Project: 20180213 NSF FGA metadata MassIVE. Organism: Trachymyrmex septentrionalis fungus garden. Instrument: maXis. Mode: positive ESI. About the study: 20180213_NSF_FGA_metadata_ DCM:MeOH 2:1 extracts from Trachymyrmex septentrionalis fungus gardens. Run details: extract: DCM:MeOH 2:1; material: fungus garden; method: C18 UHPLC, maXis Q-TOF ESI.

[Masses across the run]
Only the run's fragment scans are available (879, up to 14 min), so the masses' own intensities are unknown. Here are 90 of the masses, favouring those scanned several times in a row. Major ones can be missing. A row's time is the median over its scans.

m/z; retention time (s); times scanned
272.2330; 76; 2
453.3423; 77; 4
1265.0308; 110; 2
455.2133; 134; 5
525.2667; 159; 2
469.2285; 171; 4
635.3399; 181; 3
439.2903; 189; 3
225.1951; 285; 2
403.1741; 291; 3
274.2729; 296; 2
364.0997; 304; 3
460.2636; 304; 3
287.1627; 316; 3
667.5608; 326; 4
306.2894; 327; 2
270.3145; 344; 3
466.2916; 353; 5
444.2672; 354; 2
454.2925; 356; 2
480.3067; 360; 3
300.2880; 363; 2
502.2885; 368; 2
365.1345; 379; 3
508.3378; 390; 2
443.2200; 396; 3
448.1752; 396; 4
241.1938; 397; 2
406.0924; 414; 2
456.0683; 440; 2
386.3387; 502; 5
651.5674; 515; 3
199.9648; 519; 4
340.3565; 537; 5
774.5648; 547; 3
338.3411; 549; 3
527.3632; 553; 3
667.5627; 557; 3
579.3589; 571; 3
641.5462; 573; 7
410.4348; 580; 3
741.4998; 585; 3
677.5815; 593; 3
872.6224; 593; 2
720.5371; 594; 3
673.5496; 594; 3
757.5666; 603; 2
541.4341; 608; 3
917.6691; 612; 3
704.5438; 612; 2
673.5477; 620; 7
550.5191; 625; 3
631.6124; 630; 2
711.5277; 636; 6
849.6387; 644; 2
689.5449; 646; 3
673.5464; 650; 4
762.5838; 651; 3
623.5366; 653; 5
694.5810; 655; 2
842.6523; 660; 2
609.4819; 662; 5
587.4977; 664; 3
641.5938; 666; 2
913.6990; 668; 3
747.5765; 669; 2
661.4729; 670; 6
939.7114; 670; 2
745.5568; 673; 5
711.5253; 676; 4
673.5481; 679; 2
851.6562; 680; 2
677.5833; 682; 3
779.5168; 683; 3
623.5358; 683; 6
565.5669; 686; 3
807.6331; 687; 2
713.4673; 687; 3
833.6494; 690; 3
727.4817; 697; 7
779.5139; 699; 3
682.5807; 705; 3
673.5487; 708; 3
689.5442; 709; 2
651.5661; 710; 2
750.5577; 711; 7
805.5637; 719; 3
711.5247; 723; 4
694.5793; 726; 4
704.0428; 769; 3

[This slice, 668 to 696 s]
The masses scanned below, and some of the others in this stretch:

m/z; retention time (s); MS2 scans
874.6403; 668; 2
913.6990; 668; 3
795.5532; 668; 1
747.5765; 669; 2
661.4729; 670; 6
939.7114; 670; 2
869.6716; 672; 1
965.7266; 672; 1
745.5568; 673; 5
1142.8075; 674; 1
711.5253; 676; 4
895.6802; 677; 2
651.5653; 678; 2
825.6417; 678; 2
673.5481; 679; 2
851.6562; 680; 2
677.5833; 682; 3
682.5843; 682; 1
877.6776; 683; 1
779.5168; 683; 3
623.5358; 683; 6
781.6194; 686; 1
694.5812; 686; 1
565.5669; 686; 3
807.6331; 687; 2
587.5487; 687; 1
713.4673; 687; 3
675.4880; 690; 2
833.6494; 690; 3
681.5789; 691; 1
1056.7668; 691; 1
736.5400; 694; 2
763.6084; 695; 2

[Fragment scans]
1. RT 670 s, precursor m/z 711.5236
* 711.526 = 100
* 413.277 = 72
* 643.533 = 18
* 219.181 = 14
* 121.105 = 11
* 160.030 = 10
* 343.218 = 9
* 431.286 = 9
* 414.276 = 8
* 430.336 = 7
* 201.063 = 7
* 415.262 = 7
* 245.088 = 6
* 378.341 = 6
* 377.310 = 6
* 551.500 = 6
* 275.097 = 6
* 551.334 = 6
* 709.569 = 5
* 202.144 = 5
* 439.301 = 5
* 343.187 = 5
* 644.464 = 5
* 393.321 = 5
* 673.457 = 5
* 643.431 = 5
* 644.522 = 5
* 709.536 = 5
No confident formula. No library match.

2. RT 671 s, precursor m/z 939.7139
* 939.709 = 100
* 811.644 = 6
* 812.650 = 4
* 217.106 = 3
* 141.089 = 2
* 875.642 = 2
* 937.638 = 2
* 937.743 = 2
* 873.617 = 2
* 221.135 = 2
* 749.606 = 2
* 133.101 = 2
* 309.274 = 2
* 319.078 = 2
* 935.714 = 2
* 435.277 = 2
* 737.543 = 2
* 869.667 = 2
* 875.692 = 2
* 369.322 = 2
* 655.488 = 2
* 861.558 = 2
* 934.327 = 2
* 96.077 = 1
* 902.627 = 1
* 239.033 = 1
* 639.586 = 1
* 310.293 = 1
Mass differences fit CH2O2 + H2O to 875.692. Low-mass fragments fit 133.101 C10H13+. No confident formula. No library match.

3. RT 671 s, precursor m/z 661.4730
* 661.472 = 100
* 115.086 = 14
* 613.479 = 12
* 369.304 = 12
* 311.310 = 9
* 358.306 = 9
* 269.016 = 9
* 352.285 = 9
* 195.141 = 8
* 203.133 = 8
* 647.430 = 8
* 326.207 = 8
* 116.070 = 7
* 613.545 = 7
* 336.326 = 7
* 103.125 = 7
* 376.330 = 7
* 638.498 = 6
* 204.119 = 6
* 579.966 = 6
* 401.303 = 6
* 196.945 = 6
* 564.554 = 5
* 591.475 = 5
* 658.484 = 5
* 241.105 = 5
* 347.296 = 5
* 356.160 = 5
Low-mass fragments fit 116.070 C5H10NO2+, 115.086 C5H11N2O+. No confident formula. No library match.

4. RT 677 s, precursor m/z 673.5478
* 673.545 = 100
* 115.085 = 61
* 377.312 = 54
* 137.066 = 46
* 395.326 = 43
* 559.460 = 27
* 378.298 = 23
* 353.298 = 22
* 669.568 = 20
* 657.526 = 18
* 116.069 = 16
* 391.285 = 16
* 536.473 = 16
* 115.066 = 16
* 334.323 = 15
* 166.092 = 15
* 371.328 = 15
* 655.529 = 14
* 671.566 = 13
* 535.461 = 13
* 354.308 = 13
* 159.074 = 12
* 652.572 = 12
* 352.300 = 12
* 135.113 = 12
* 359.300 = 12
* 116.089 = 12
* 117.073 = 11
C39H74N2NaO5+; most likely C39H74N2O5 as [M+Na]+. No structure assigned. Class: Carboxylic acids and derivatives. This ion alone may not settle the call.
Assigned peaks: 115.085 = C5H11N2O+ | 159.074 = C4H12N2NaO3+ | 359.300 = C21H40N2NaO+ | 391.285 = C24H39O4+ | 535.461 = C36H59N2O+ | 673.545 = precursor

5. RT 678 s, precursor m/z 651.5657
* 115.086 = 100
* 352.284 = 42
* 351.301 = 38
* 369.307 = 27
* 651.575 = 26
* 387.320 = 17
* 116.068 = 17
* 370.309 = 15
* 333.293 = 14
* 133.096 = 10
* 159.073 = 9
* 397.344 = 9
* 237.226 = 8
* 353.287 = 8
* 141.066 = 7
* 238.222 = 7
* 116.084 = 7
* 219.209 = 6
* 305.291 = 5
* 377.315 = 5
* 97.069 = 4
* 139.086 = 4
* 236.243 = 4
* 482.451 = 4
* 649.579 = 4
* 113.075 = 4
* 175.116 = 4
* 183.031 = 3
Comes out with scan 4, and together they fit one molecule, C39H74N2O5, as [M+Na]+ there and [M+H]+ here. The ion is then C39H75N2O5+.
Assigned peaks: 115.086 = C5H11N2O+ | 133.096 = C5H13N2O2+ | 139.086 = C7H11N2O+ | 141.066 = C6H9N2O2+ | 219.209 = C16H27+ | 351.301 = C21H39N2O2+ | 352.284 = C21H38NO3+ | 377.315 = C23H41N2O2+ | 387.320 = C21H43N2O4+ | 397.344 = C23H45N2O3+
Possible structures for C39H74N2O5 [M+H]+ (probability): CCCCCCCCC=CCCCCCCCC(=O)OC(CCCCCCCCCCCCC)CC(=O)NC(CCCN)C(=O)O (in silico) (0.09) | CCCCCCCCC=CCCCCCCCC(=O)OC(CCCCCCCC)CCCCCCC(=O)NC(CCCN)C(=O)O (0.07) | other (0.84)

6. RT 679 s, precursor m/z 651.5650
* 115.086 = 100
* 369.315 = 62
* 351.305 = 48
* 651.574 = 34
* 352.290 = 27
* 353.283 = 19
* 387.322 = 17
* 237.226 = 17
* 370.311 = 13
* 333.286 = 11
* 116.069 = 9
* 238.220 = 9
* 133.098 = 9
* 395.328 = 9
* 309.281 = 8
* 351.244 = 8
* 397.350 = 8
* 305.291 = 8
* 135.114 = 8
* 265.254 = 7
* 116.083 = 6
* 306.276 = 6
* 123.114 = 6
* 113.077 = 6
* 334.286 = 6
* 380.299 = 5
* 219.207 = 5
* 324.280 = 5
Appears at about the same time as scan 4, and the two masses fit one molecule, C39H74N2O5, as [M+Na]+ there and [M+H]+ here. The ion is then C39H75N2O5+.
Assigned peaks: 115.086 = C5H11N2O+ | 116.069 = C5H10NO2+ | 133.098 = C5H13N2O2+ | 219.207 = C11H27N2O2+ | 265.254 = C18H33O+ | 306.276 = C20H36NO+ | 351.305 = C26H39+ | 353.283 = C25H37O+ | 387.322 = C21H43N2O4+ | 395.328 = C23H43N2O3+
Possible structures for C39H74N2O5 [M+H]+ (probability): CCCCCCCCC=CCCCCCCCC(=O)OC(CCCCCCCC)CCCCCCC(=O)NC(CCCN)C(=O)O (0.19) | other (0.81)

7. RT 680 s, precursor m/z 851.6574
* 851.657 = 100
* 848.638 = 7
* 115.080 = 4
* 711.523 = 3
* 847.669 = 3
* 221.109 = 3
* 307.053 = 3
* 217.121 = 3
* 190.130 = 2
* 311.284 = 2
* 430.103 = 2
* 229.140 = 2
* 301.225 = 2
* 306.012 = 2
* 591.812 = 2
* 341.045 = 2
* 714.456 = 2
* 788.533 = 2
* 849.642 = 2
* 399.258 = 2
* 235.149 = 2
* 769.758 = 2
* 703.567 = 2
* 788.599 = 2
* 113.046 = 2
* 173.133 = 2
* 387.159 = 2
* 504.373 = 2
Low-mass fragments fit 173.133 C13H17+. No confident formula. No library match.

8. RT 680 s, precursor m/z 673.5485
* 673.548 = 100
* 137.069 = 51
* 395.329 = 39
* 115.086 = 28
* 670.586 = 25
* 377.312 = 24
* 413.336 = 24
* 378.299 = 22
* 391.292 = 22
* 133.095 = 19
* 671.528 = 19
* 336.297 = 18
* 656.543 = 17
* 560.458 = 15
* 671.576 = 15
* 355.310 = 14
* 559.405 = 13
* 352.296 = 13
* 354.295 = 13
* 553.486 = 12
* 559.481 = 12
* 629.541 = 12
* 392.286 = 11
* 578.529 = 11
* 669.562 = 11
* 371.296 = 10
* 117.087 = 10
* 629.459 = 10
C39H74N2NaO5+; most likely C39H74N2O5 as [M+Na]+. No structure assigned. Class: Carboxylic acids and derivatives. This ion alone may not settle the call.
Assigned peaks: 115.086 = C5H11N2O+ | 137.069 = C5H10N2NaO+ | 352.296 = C23H39NNa+ | 354.295 = C19H41NNaO3+ | 377.312 = C21H42N2NaO2+ | 553.486 = C31H66N2NaO4+ | 559.405 = C31H56N2NaO5+ | 578.529 = C38H69NNaO+ | 673.548 = precursor

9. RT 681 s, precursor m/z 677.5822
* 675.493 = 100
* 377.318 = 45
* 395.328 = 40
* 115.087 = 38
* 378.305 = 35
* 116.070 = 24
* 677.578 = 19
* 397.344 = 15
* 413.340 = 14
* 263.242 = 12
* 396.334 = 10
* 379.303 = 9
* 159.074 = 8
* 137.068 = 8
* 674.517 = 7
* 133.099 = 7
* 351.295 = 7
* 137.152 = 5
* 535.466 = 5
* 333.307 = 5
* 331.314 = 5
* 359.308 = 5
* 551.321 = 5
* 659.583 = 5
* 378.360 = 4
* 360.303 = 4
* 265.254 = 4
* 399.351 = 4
Low-mass fragments fit 116.070 C5H10NO2+, 115.087 C5H11N2O+. No confident formula. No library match.

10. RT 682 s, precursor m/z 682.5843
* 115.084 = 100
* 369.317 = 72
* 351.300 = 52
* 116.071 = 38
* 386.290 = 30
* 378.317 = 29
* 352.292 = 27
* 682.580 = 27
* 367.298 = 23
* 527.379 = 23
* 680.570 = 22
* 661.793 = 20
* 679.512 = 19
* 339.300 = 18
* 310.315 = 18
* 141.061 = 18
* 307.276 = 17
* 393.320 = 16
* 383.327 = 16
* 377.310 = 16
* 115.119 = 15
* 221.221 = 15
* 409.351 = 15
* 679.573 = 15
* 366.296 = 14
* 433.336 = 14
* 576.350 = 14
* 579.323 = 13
Low-mass fragments fit 116.071 C5H10NO2+. No confident formula. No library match.

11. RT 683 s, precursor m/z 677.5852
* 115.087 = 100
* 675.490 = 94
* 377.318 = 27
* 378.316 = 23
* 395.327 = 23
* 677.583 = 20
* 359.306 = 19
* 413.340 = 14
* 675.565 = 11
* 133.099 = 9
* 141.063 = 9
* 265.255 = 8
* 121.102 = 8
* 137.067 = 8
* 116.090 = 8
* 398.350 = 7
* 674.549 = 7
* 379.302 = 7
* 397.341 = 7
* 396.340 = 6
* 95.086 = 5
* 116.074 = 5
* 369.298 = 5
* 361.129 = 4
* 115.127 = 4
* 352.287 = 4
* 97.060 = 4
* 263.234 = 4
Low-mass fragments fit 121.102 C9H13+, 115.087 C5H11N2O+, 95.086 C7H11+. No confident formula. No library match.

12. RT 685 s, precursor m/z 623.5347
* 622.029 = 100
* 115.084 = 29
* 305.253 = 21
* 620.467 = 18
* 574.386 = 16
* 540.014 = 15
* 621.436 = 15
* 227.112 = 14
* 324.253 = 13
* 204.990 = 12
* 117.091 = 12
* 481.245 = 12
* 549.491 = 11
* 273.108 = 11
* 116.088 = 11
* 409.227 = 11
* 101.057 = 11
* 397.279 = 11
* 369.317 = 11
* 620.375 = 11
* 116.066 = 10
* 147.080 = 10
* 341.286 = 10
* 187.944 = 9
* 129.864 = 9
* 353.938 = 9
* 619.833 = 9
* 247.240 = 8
Best ion formula, uncertain: C37H71N2O5+. Some main peaks are unassigned, so the spectrum may be mixed.

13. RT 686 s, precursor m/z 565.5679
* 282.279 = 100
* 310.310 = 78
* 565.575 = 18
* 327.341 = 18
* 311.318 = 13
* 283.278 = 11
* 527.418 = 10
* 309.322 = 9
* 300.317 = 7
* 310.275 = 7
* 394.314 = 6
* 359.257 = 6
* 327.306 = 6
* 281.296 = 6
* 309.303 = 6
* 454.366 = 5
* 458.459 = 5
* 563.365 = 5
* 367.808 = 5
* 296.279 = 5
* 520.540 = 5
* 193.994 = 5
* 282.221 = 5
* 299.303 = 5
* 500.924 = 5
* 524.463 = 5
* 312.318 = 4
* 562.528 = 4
[M+H]+ of C36H72N2O2; a weak lead is N-[2-(hexadecanoylamino)ethyl]octadecanamide, CCCCCCCCCCCCCCCCCC(=O)NCCNC(=O)CCCCCCCCCCCCCCC or something close to it. A better scan would help confirm this.
Assigned peaks: 281.296 = C18H37N2+ | 282.279 = C18H36NO+ | 299.303 = C18H39N2O+ | 310.275 = C19H36NO2+ | 310.310 = C20H40NO+ | 520.540 = C35H70NO+

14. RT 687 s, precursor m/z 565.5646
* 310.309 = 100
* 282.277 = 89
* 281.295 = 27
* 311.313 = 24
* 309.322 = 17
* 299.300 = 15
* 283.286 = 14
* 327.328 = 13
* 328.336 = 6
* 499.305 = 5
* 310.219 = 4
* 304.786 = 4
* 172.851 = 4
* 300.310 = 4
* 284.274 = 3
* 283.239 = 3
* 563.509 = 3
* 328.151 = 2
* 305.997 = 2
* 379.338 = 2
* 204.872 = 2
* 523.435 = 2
[M+H]+ of C36H72N2O2; a weak lead is N-[2-(hexadecanoylamino)ethyl]octadecanamide, CCCCCCCCCCCCCCCCCC(=O)NCCNC(=O)CCCCCCCCCCCCCCC or something close to it. A better scan would help confirm this.
Assigned peaks: 281.295 = C18H37N2+ | 282.277 = C18H36NO+ | 310.309 = C20H40NO+

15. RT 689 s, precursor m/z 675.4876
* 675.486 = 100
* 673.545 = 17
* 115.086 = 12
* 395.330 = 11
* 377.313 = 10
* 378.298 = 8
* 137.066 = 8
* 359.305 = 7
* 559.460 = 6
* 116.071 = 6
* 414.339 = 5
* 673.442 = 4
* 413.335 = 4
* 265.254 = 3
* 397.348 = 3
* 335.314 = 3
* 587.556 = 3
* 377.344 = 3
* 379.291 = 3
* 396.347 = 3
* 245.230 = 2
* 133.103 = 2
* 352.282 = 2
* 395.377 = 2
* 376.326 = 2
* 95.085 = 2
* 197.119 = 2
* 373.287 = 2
Low-mass fragments fit 116.071 C5H10NO2+, 115.086 C5H11N2O+, 95.085 C7H11+. No confident formula. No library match.

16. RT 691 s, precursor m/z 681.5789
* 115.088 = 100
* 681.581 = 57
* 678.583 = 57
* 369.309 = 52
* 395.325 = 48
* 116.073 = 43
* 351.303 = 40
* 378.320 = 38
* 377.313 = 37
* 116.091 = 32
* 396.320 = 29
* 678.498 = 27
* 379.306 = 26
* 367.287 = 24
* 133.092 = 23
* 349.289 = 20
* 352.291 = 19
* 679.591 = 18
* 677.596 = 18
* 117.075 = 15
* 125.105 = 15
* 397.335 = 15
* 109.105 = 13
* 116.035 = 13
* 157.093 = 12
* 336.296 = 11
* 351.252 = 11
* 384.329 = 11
Best ion formula, uncertain: C40H77N2O6+.
Assigned peaks: 115.088 = C5H11N2O+ | 116.035 = C4H6NO3+ | 349.289 = C26H37+ | 351.252 = C21H35O4+ | 351.303 = C26H39+ | 369.309 = C21H41N2O3+ | 378.320 = C20H44NO5+ | 379.306 = C20H43O6+ | 395.325 = C23H43N2O3+ | 681.581 = precursor
Possible structures for C40H76N2O6 [M+H]+ (probability): CCCCCCCCCCCCCC(CC(=O)NC(CCCN)C(=O)O)OC(=O)C(O)CCCCCCCCC1CC1CCCCCC (0.29) | CCCCCCCCCCCCCC(CC(=O)NC(CCCN)C(=O)O)OC(=O)CC(O)CCCCCCCC1CC1CCCCCC (0.07) | other (0.64)

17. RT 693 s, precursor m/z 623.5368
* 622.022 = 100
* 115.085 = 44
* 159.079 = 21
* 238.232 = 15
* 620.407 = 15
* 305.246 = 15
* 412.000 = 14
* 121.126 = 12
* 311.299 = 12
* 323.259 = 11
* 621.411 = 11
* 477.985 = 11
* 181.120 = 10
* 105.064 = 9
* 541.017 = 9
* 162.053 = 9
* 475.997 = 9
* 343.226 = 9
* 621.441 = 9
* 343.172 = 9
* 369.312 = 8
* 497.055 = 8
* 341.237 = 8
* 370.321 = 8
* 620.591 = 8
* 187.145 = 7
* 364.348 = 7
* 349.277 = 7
Low-mass fragments fit 115.085 C5H11N2O+, 105.064 C3H9N2O2+. No confident formula. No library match.

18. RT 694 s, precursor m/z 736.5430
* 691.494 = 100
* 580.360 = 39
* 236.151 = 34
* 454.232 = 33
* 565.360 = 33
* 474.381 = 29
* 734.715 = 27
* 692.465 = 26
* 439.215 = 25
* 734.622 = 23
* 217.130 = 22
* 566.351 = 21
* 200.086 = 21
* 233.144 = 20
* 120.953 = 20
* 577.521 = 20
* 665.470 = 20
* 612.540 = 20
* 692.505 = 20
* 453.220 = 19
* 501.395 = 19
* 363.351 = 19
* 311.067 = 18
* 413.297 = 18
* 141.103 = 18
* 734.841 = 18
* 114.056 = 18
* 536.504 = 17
Low-mass fragments fit 114.056 C5H8NO2+. No confident formula. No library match.

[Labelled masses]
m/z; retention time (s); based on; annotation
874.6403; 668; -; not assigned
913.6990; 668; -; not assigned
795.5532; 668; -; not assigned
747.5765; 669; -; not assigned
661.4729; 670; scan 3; not assigned
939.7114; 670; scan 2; not assigned
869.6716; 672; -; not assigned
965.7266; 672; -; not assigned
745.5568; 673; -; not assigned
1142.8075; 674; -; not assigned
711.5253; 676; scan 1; not assigned
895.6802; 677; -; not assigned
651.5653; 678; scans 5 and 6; probably C39H74N2O5 [M+H]+
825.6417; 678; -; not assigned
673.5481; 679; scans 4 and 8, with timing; probably [M+Na]+ of the molecule that gives 651.5653 (C39H74N2O5)
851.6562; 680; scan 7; not assigned
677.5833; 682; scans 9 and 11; not assigned
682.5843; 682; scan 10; not assigned
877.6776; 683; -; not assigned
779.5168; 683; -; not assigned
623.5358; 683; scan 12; tentatively C37H71N2O5+ (the spectrum may be mixed)
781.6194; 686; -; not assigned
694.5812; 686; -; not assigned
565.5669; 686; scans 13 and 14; tentatively N-[2-(hexadecanoylamino)ethyl]octadecanamide or an isomer, C36H72N2O2 [M+H]+, usually a lab contaminant
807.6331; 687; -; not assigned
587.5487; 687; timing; probably [M+Na]+ of the molecule that gives 565.5669 (tentatively N-[2-(hexadecanoylamino)ethyl]octadecanamide or an isomer), usually a lab contaminant
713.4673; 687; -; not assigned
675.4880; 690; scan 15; not assigned
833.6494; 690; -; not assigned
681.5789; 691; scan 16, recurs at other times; tentatively C40H77N2O6+ (perhaps background, or a peak's tail)
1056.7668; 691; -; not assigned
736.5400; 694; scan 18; not assigned
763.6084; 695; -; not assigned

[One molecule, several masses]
- At 678 s, 2 masses probably come from one molecule, C39H74N2O5: 651.5653 [M+H]+ and 673.5481 [M+Na]+.
- At 686 s, 2 masses probably come from one molecule, tentatively N-[2-(hexadecanoylamino)ethyl]octadecanamide or an isomer (C36H72N2O2), usually a lab contaminant: 565.5669 [M+H]+ and 587.5487 [M+Na]+.